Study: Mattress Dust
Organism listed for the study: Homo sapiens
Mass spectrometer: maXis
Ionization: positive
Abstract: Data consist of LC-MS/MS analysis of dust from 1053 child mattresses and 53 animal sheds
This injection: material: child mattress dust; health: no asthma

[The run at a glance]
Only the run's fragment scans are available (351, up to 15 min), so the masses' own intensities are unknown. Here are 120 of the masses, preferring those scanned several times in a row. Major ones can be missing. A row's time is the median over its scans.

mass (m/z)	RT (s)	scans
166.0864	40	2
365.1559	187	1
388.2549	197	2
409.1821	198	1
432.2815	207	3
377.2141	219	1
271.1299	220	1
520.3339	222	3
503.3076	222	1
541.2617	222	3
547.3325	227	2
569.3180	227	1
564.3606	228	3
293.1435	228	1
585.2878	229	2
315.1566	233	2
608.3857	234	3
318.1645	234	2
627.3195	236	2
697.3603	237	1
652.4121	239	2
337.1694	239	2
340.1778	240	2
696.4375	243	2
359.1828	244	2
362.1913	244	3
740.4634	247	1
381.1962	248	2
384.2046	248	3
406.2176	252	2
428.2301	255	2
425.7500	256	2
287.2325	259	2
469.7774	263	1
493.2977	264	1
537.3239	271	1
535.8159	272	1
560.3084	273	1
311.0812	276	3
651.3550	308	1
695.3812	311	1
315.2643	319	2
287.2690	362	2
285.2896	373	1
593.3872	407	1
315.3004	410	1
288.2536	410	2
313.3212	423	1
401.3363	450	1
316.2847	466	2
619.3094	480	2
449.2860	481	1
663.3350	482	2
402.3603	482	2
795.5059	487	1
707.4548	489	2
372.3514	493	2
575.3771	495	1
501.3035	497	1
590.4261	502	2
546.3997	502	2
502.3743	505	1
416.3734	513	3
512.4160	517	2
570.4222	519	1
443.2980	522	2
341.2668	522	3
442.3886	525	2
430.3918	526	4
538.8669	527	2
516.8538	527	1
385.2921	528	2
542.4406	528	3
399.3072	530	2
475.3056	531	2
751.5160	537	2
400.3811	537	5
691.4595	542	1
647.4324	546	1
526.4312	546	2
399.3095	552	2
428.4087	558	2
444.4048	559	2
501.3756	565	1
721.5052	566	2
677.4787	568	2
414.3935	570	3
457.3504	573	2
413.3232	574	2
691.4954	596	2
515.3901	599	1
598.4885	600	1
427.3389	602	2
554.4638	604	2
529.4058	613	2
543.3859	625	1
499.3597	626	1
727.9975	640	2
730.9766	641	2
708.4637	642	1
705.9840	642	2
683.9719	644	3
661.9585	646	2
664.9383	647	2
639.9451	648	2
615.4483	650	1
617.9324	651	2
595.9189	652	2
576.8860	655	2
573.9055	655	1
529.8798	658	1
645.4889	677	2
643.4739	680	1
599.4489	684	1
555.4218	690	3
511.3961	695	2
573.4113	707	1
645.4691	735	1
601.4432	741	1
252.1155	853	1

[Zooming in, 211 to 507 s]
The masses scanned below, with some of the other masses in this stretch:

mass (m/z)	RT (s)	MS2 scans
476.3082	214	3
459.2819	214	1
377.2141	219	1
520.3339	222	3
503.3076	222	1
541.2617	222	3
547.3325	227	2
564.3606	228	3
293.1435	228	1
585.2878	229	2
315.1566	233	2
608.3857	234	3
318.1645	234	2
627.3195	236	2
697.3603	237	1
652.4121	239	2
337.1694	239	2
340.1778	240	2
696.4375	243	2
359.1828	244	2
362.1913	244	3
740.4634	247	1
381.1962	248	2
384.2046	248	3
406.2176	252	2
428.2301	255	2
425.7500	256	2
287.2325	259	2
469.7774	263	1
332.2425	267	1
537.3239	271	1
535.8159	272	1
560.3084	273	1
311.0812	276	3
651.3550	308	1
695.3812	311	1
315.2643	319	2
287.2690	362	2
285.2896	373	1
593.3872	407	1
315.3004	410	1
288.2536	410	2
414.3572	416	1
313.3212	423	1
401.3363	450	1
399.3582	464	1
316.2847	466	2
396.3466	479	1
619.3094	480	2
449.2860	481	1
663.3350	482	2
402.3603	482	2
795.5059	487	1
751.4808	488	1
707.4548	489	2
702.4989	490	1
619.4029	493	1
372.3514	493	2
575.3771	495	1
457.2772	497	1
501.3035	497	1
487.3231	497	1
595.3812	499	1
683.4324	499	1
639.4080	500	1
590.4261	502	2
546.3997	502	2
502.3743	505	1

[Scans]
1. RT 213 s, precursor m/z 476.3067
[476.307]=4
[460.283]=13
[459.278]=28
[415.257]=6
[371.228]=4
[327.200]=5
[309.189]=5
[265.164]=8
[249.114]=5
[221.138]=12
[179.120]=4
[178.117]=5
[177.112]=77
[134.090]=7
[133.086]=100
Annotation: Likely decaethylene glycol, OCCOCCOCCOCCOCCOCCOCCOCCOCCOCCO (C20H42O11, [M+NH4]+). Confidence 0.87.
Peak formulas, by exact mass: m/z 476.307 C20H46NO11+ (precursor) | m/z 459.278 C20H43O11+ | m/z 415.257 C18H39O10+ from *OCCOCCOCCOCCOCCOCCOCCOCCOCCO | m/z 371.228 C16H35O9+ from *OCCOCCOCCOCCOCCOCCOCCOCCO | m/z 327.200 C14H31O8+ from *OCCOCCOCCOCCOCCOCCOCCO | m/z 249.114 C14H17O4+ | m/z 221.138 C10H21O5+ from *CCOCCOCCOCCOCCO
Chance of each structure for C20H42O11 [M+NH4]+: decaethylene glycol, OCCOCCOCCOCCOCCOCCOCCOCCOCCOCCO, p=0.87 | not listed, p=0.13

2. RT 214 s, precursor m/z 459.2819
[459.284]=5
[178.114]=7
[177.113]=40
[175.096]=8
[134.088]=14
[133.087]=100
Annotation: Elutes with scan 1, and together they fit one molecule, C20H42O11, as [M+NH4]+ there and [M+H]+ here. [M+H]+ of C20H42O11; best candidate, uncertain: decaethylene glycol, OCCOCCOCCOCCOCCOCCOCCOCCOCCOCCO. Confidence 0.65.
Peak formulas, by exact mass: m/z 459.284 C20H43O11+ (precursor) | m/z 175.096 C8H15O4+
Chance of each structure for C20H42O11 [M+H]+: decaethylene glycol, OCCOCCOCCOCCOCCOCCOCCOCCOCCOCCO, p=0.65 | not listed, p=0.35

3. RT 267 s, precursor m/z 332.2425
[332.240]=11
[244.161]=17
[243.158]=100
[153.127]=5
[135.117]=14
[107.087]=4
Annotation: Tentative composition C17H34NO5+. A better scan would help confirm this. Confidence 0.75.
Peak formulas, by exact mass: m/z 332.240 C17H34NO5+ (precursor) | m/z 243.158 C13H23O4+ | m/z 153.127 C10H17O+ | m/z 135.117 C10H15+ | m/z 107.087 C8H11+
Chance of each structure for C17H34NO5 [M]+: C[N+](C)(CCO)CCOC(=O)CCCCCCCCCC(=O)O (in silico), p=0.10 | not listed, p=0.90

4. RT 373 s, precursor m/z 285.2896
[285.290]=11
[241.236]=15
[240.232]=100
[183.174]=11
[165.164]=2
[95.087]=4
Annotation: Likely N-[3-(Dimethylamino)propyl]dodecanamide, CCCCCCCCCCCC(=O)NCCCN(C)C or a close isomer (C17H36N2O, [M+H]+). Confidence 0.90. Class: Fatty Acyls.
Peak formulas, by exact mass: m/z 285.290 C17H37N2O+ (precursor) | m/z 240.232 C15H30NO+ | m/z 183.174 C12H23O+ | m/z 95.087 C7H11+

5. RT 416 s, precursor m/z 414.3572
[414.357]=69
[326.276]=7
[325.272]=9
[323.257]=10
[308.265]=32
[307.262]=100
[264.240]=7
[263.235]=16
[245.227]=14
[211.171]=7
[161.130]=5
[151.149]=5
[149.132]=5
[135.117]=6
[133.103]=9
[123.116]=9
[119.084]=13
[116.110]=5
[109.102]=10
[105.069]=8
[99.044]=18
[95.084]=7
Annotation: Tentative composition C24H48NO4+. Much of the strong signal is not assigned to this ion.

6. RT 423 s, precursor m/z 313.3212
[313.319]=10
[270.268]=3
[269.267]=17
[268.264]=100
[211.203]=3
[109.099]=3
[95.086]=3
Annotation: Likely N-[3-(dimethylamino)propyl]tetradecanamide, CCCCCCCCCCCCCC(=O)NCCCN(C)C or a close isomer (C19H40N2O, [M+H]+). Confidence 0.81.
Peak formulas, by exact mass: m/z 313.319 C19H41N2O+ (precursor) | m/z 268.264 C17H34NO+

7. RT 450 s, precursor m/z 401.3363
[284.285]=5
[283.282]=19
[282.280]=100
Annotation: Tentatively CCCCCCCCCCCCCCCC(=O)NCCN(CCO)CC(=O)O or a related isomer (C22H44N2O4, [M+H]+). Confidence 0.63.
Peak formulas, by exact mass: m/z 282.280 C18H36NO+

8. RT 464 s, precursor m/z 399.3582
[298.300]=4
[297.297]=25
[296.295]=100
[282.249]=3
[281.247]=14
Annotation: Likely pendecamaine, CCCCCCCCCCCCCCCC(=O)NCCC[N+](C)(C)CC(=O)[O-] or a close isomer (C23H46N2O3, [M+H]+). Confidence 0.80. Class: Carboxylic acids and derivatives.
Peak formulas, by exact mass: m/z 296.295 C19H38NO+ | m/z 281.247 C18H33O2+

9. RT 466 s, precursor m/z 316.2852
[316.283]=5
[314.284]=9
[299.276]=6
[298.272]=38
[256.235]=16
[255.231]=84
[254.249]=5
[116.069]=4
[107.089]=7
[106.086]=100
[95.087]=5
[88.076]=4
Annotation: Likely N,N-bis(2-hydroxyethyl)tetradecanamide, CCCCCCCCCCCCCC(=O)N(CCO)CCO or a close isomer (C18H37NO3, [M+H]+). Confidence 0.74.
Peak formulas, by exact mass: m/z 316.283 C18H38NO3+ (precursor) | m/z 298.272 C18H36NO2+ | m/z 255.231 C16H31O2+ | m/z 254.249 C16H32NO+ | m/z 116.069 C5H10NO2+ | m/z 106.086 C4H12NO2+ | m/z 95.087 C7H11+

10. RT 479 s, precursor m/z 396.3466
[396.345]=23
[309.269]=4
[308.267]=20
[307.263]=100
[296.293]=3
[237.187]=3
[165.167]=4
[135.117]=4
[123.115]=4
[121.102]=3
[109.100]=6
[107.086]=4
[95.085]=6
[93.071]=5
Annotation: Tentative composition C24H46NO3+. Confidence 0.63.
Peak formulas, by exact mass: m/z 396.345 C24H46NO3+ (precursor) | m/z 307.263 C20H35O2+ | m/z 135.117 C10H15+ | m/z 109.100 C8H13+ | m/z 95.085 C7H11+ | m/z 93.071 C7H9+
Chance of each structure for C24H46NO3 [M]+: CCCCCC=CCC=CCCCCCCCC(=O)OCC[N+](C)(C)CCO (in silico), p=0.16 | not listed, p=0.84

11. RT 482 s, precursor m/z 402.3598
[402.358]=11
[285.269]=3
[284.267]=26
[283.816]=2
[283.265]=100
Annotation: Likely 2-hexadecanoyloxyethyl-bis(2-hydroxyethyl)-methylazanium, CCCCCCCCCCCCCCCC(=O)OCC[N+](C)(CCO)CCO or a close isomer (C23H48NO4, [M]+). Confidence 0.70.
Peak formulas, by exact mass: m/z 402.358 C23H48NO4+ (precursor) | m/z 283.265 C18H35O2+

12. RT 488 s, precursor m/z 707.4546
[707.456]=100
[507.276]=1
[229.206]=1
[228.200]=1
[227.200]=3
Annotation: Tentatively CCCCCCCCCCCC(=O)OCCOCCOCCOCCOCCOCCOCCOCCOCCOCCOCCO or a related isomer (C34H68O13, [M+Na]+). Confidence 0.68.
Peak formulas, by exact mass: m/z 707.456 C34H68NaO13+ (precursor) | m/z 507.276 C22H44NaO11+ | m/z 227.200 C14H27O2+

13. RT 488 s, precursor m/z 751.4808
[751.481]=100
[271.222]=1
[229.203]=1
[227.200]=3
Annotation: Tentatively CCCCCCCCCCCC(=O)OCCOCCOCCOCCOCCOCCOCCOCCOCCOCCOCCOCCO or a related isomer (C36H72O14, [M+Na]+). This ion alone may not settle the call. Confidence 0.61.
Peak formulas, by exact mass: m/z 751.481 C36H72NaO14+ (precursor) | m/z 227.200 C14H27O2+

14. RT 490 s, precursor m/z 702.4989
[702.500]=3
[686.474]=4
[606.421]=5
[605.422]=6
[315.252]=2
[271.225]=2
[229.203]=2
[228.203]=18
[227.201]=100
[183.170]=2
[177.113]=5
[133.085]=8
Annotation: Elutes with scan 12, and the two masses fit one molecule, C34H68O13, as [M+Na]+ there and [M+NH4]+ here. Likely CCCCCCCCCCCC(=O)OCCOCCOCCOCCOCCOCCOCCOCCOCCOCCOCCO or a close isomer (C34H68O13, [M+NH4]+). Confidence 0.74.
Peak formulas, by exact mass: m/z 702.500 C34H72NO13+ (precursor) | m/z 606.421 C31H60NO10+ | m/z 605.422 C32H61O10+ | m/z 227.201 C14H27O2+

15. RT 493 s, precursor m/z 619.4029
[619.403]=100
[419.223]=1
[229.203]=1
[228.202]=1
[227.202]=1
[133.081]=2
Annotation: Tentative composition C30H60NaO11+. A better scan would help confirm this.

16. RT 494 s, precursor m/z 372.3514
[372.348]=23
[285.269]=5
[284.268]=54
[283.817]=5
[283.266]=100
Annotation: The ion is C22H46NO3+. Much of the strong signal is not assigned to this ion.

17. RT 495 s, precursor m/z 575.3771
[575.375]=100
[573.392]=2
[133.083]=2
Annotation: The ion is C28H56NaO10+. This ion alone may not settle the call.

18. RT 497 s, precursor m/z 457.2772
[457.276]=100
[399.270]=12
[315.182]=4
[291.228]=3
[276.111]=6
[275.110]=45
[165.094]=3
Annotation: Tentatively CCCCCCCCCCCC(=O)OCCOCCOCCOCCOCC(=O)O or a related isomer (C22H42O8, [M+Na]+). A better scan would help confirm this. Confidence 0.64.
Peak formulas, by exact mass: m/z 457.276 C22H42NaO8+ (precursor) | m/z 315.182 C16H27O6+

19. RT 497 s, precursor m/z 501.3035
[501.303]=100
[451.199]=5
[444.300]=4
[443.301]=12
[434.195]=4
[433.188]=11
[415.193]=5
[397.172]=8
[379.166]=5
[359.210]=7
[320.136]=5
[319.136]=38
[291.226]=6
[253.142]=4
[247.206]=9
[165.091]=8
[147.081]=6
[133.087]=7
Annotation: Tentatively CCCCCCCCCCCC(=O)OCCOCCOCCOCCOCCOCC(=O)O or a related isomer (C24H46O9, [M+Na]+). A better scan would help confirm this. Confidence 0.61.
Peak formulas, by exact mass: m/z 501.303 C24H46NaO9+ (precursor) | m/z 415.193 C18H32NaO9+ | m/z 359.210 C18H31O7+ | m/z 291.226 C17H32NaO2+ | m/z 165.091 C10H13O2+ | m/z 147.081 C10H11O+

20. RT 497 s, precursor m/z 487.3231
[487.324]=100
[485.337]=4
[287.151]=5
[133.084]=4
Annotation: The ion is C24H48NaO8+. This ion alone may not settle the call.

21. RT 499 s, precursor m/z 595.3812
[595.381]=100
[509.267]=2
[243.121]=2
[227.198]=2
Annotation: Tentative composition C33H55O9+. A better scan would help confirm this. Confidence 0.82.
Peak formulas, by exact mass: m/z 595.381 C33H55O9+ (precursor) | m/z 243.121 C12H19O5+ | m/z 227.198 C14H27O2+

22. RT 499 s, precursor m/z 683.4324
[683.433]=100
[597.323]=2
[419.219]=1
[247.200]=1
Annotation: Tentative composition C37H63O11+. A better scan would help confirm this.

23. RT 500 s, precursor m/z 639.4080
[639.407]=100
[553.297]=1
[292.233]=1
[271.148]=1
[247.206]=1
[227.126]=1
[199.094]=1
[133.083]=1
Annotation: Tentative composition C33H60NaO10+. A better scan would help confirm this. Confidence 0.70.
Peak formulas, by exact mass: m/z 639.407 C33H60NaO10+ (precursor) | m/z 553.297 C27H46NaO10+ | m/z 247.206 C17H27O+
Chance of each structure for C33H60O10 [M+Na]+: Nonoxynol-9, CCCCCCCCCc1ccc(OCCOCCOCCOCCOCCOCCOCCOCCOCCO)cc1, p=0.28 | not listed, p=0.72

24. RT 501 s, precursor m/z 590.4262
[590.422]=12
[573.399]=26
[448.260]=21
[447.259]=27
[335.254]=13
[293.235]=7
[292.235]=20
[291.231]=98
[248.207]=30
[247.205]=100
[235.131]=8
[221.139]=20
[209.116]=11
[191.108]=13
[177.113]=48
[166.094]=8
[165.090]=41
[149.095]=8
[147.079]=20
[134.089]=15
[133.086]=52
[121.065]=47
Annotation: Tentatively CCCCCCCCCc1ccc(OCCOCCOCCOCCOCCOCCOCCOCCO)cc1 or a related isomer (C31H56O9, [M+NH4]+). Confidence 0.52. Class: Benzene and substituted derivatives.
Peak formulas, by exact mass: m/z 590.422 C31H60NO9+ (precursor) | m/z 573.399 C31H57O9+ | m/z 447.259 C22H39O9+ | m/z 291.231 C19H31O2+ | m/z 247.205 C17H27O+ | m/z 235.131 C14H19O3+ | m/z 209.116 C12H17O3+ | m/z 191.108 C12H15O2+ | m/z 165.090 C10H13O2+ | m/z 149.095 C10H13O+ | m/z 147.079 C10H11O+ | m/z 121.065 C8H9O+
Chance of each structure for C31H56O9 [M+NH4]+: CCCCCCC(C)(C)c1ccc(OCCOCCOCCOCCOCCOCCOCCOCCO)cc1, p=0.19 | CCCCCCCCCc1ccc(OCCOCCOCCOCCOCCOCCOCCOCCO)cc1, p=0.19 | not listed, p=0.62

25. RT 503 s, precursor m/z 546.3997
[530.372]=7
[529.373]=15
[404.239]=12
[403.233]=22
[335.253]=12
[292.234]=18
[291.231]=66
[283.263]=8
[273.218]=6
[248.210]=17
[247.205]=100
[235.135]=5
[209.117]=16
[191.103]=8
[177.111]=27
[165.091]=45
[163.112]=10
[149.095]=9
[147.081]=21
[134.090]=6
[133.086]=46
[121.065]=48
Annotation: Tentatively CCCCCCCCCc1ccc(OCCOCCOCCOCCOCCOCCOCCO)cc1 or a related isomer (C29H52O8, [M+NH4]+). Confidence 0.51.
Peak formulas, by exact mass: m/z 530.372 C28H52NO8+ | m/z 529.373 C29H53O8+ | m/z 403.233 C20H35O8+ | m/z 291.231 C19H31O2+ | m/z 283.263 C18H35O2+ | m/z 273.218 C19H29O+ | m/z 247.205 C17H27O+ | m/z 235.135 C14H19O3+ | m/z 209.117 C12H17O3+ | m/z 165.091 C10H13O2+ | m/z 163.112 C11H15O+ | m/z 149.095 C10H13O+ | m/z 147.081 C10H11O+ | m/z 121.065 C8H9O+
Chance of each structure for C29H52O8 [M+NH4]+: CCCCCCCCCc1ccc(OCCOCCOCCOCCOCCOCCOCCO)cc1, p=0.21 | CCCCCCC(C)(C)c1ccc(OCCOCCOCCOCCOCCOCCOCCO)cc1, p=0.17 | not listed, p=0.62

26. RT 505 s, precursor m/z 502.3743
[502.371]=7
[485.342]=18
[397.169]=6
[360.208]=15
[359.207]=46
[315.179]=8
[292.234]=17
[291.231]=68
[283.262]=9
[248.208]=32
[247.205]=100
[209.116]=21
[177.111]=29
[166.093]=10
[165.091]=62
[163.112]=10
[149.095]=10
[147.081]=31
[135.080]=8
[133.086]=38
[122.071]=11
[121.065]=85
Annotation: Tentatively CCCCCCCCCc1ccc(OCCOCCOCCOCCOCCOCCO)cc1 or a related isomer (C27H48O7, [M+NH4]+). Confidence 0.51.
Peak formulas, by exact mass: m/z 502.371 C27H52NO7+ (precursor) | m/z 485.342 C27H49O7+ | m/z 359.207 C18H31O7+ | m/z 315.179 C16H27O6+ | m/z 283.262 C18H35O2+ | m/z 247.205 C17H27O+ | m/z 209.116 C12H17O3+ | m/z 165.091 C10H13O2+ | m/z 163.112 C11H15O+ | m/z 149.095 C10H13O+ | m/z 147.081 C10H11O+ | m/z 135.080 C9H11O+ | m/z 121.065 C8H9O+
Chance of each structure for C27H48O7 [M+NH4]+: CCCCCCCCCc1ccc(OCCOCCOCCOCCOCCOCCO)cc1, p=0.37 | CCCCCCC(C)(C)c1ccc(OCCOCCOCCOCCOCCOCCO)cc1, p=0.29 | CCC(C)CCC(CC)c1ccc(OCCOCCOCCOCCOCCOCCO)cc1, p=0.04 | not listed, p=0.30

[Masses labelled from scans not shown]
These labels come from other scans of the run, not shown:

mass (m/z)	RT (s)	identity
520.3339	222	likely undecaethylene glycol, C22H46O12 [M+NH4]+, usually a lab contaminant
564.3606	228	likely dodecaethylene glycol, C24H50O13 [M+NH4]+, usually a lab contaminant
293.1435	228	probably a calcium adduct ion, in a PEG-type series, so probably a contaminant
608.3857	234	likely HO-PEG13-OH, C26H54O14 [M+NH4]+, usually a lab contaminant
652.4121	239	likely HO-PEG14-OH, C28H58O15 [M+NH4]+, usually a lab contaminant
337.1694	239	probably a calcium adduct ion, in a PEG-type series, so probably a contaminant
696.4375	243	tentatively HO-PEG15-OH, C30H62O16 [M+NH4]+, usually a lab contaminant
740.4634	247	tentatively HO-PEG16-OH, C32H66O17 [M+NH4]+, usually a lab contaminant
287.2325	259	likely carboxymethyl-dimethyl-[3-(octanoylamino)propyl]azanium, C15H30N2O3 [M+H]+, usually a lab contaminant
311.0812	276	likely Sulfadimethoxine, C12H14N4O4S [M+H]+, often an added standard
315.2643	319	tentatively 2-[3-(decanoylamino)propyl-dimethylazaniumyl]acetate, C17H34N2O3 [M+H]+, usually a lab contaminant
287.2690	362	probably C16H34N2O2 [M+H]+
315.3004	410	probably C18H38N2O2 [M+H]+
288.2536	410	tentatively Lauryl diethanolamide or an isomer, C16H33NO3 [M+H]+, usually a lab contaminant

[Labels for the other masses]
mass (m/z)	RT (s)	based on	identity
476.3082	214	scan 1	likely decaethylene glycol, C20H42O11 [M+NH4]+, usually a lab contaminant
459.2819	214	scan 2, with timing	probably [M+H]+ of the molecule that gives 476.3082 (likely decaethylene glycol), usually a lab contaminant
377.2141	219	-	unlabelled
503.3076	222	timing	probably [M+H]+ of the molecule that gives 520.3339 (likely undecaethylene glycol), usually a lab contaminant
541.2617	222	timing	probably [M+K]+ of the molecule that gives 520.3339 (likely undecaethylene glycol), usually a lab contaminant
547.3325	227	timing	probably [M+H]+ of the molecule that gives 564.3606 (likely dodecaethylene glycol), usually a lab contaminant
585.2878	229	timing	probably [M+K]+ of the molecule that gives 564.3606 (likely dodecaethylene glycol), usually a lab contaminant
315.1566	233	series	likely an ethoxylated polymer, in a series 44.026 Da apart in neutral mass
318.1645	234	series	likely an ethoxylated polymer, in a series 44.026 Da apart in neutral mass
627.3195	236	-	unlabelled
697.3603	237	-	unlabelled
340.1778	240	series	likely an ethoxylated polymer, in a series 44.026 Da apart in neutral mass
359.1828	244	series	likely an ethoxylated polymer, in a series 44.026 Da apart in neutral mass
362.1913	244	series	likely an ethoxylated polymer, in a series 44.026 Da apart in neutral mass
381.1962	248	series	likely an ethoxylated polymer, in a series 44.026 Da apart in neutral mass
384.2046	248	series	likely an ethoxylated polymer, in a series 44.026 Da apart in neutral mass
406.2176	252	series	likely an ethoxylated polymer, in a series 44.026 Da apart in neutral mass
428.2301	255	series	likely an ethoxylated polymer, in a series 44.026 Da apart in neutral mass
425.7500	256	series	likely an ethoxylated polymer, in a series 44.026 Da apart in neutral mass
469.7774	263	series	likely an ethoxylated polymer, in a series 44.026 Da apart in neutral mass
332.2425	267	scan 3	tentatively C17H34NO5+
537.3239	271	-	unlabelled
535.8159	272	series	likely an ethoxylated polymer, in a series 44.026 Da apart in neutral mass
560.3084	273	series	likely an ethoxylated polymer, in a series 44.026 Da apart in neutral mass
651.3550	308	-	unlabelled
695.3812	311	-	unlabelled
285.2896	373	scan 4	likely N-[3-(Dimethylamino)propyl]dodecanamide or an isomer, C17H36N2O [M+H]+, usually a lab contaminant
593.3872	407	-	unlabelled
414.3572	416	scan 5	tentatively C24H48NO4+ (the spectrum may be mixed)
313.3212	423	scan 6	likely N-[3-(dimethylamino)propyl]tetradecanamide or an isomer, C19H40N2O [M+H]+, usually a lab contaminant
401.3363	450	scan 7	tentatively CCCCCCCCCCCCCCCC(=O)NCCN(CCO)CC(=O)O or an isomer, C22H44N2O4 [M+H]+, usually a lab contaminant
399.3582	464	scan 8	likely pendecamaine or an isomer, C23H46N2O3 [M+H]+, usually a lab contaminant
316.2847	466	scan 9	likely N,N-bis(2-hydroxyethyl)tetradecanamide or an isomer, C18H37NO3 [M+H]+, usually a lab contaminant
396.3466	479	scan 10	tentatively C24H46NO3+
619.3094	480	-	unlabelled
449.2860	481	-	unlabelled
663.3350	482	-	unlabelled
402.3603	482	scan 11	likely 2-hexadecanoyloxyethyl-bis(2-hydroxyethyl)-methylazanium or an isomer, C23H48NO4 [M]+, usually a lab contaminant
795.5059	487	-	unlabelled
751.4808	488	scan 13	tentatively CCCCCCCCCCCC(=O)OCCOCCOCCOCCOCCOCCOCCOCCOCCOCCOCCOCCO or an isomer, C36H72O14 [M+Na]+, usually a lab contaminant
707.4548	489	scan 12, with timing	probably [M+Na]+ of the molecule that gives 702.4989 (C34H68O13), usually a lab contaminant
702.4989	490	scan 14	likely CCCCCCCCCCCC(=O)OCCOCCOCCOCCOCCOCCOCCOCCOCCOCCOCCO or an isomer, C34H68O13 [M+NH4]+, usually a lab contaminant
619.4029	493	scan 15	tentatively C30H60NaO11+, in a PEG-type series, so probably a contaminant
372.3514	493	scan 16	probably C22H46NO3+ (the spectrum may be mixed)
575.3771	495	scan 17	probably C28H56NaO10+, in a PEG-type series, so probably a contaminant
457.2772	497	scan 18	tentatively CCCCCCCCCCCC(=O)OCCOCCOCCOCCOCC(=O)O or an isomer, C22H42O8 [M+Na]+, usually a lab contaminant
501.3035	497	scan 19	tentatively CCCCCCCCCCCC(=O)OCCOCCOCCOCCOCCOCC(=O)O or an isomer, C24H46O9 [M+Na]+, usually a lab contaminant
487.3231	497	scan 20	probably C24H48NaO8+, in a PEG-type series, so probably a contaminant
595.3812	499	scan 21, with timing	tentatively C33H55O9+, though it may just be [M+Na]+ of the molecule that gives 590.4261 (tentatively CCCCCCCCCc1ccc(OCCOCCOCCOCCOCCOCCOCCOCCO)cc1 or an isomer), usually a lab contaminant
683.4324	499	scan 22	tentatively C37H63O11+
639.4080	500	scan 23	tentatively C33H60NaO10+
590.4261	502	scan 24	tentatively CCCCCCCCCc1ccc(OCCOCCOCCOCCOCCOCCOCCOCCO)cc1 or an isomer, C31H56O9 [M+NH4]+, usually a lab contaminant
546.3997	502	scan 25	tentatively CCCCCCCCCc1ccc(OCCOCCOCCOCCOCCOCCOCCO)cc1 or an isomer, C29H52O8 [M+NH4]+, usually a lab contaminant
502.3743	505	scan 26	tentatively CCCCCCCCCc1ccc(OCCOCCOCCOCCOCCOCCO)cc1 or an isomer, C27H48O7 [M+NH4]+, usually a lab contaminant

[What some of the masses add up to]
- At 214 s, 2 masses probably come from one molecule, likely decaethylene glycol (C20H42O11), usually a lab contaminant: 476.3082 [M+NH4]+ and 459.2819 [M+H]+.
- At 222 s, 3 masses probably come from one molecule, likely undecaethylene glycol (C22H46O12), usually a lab contaminant: 520.3339 [M+NH4]+, 503.3076 [M+H]+ and 541.2617 [M+K]+.
- At 228 s, 3 masses probably come from one molecule, likely dodecaethylene glycol (C24H50O13), usually a lab contaminant: 564.3606 [M+NH4]+, 547.3325 [M+H]+ and 585.2878 [M+K]+.
- At 490 s, 2 masses probably come from one molecule, likely CCCCCCCCCCCC(=O)OCCOCCOCCOCCOCCOCCOCCOCCOCCOCCOCCO or an isomer (C34H68O13), usually a lab contaminant: 702.4989 [M+NH4]+ and 707.4548 [M+Na]+.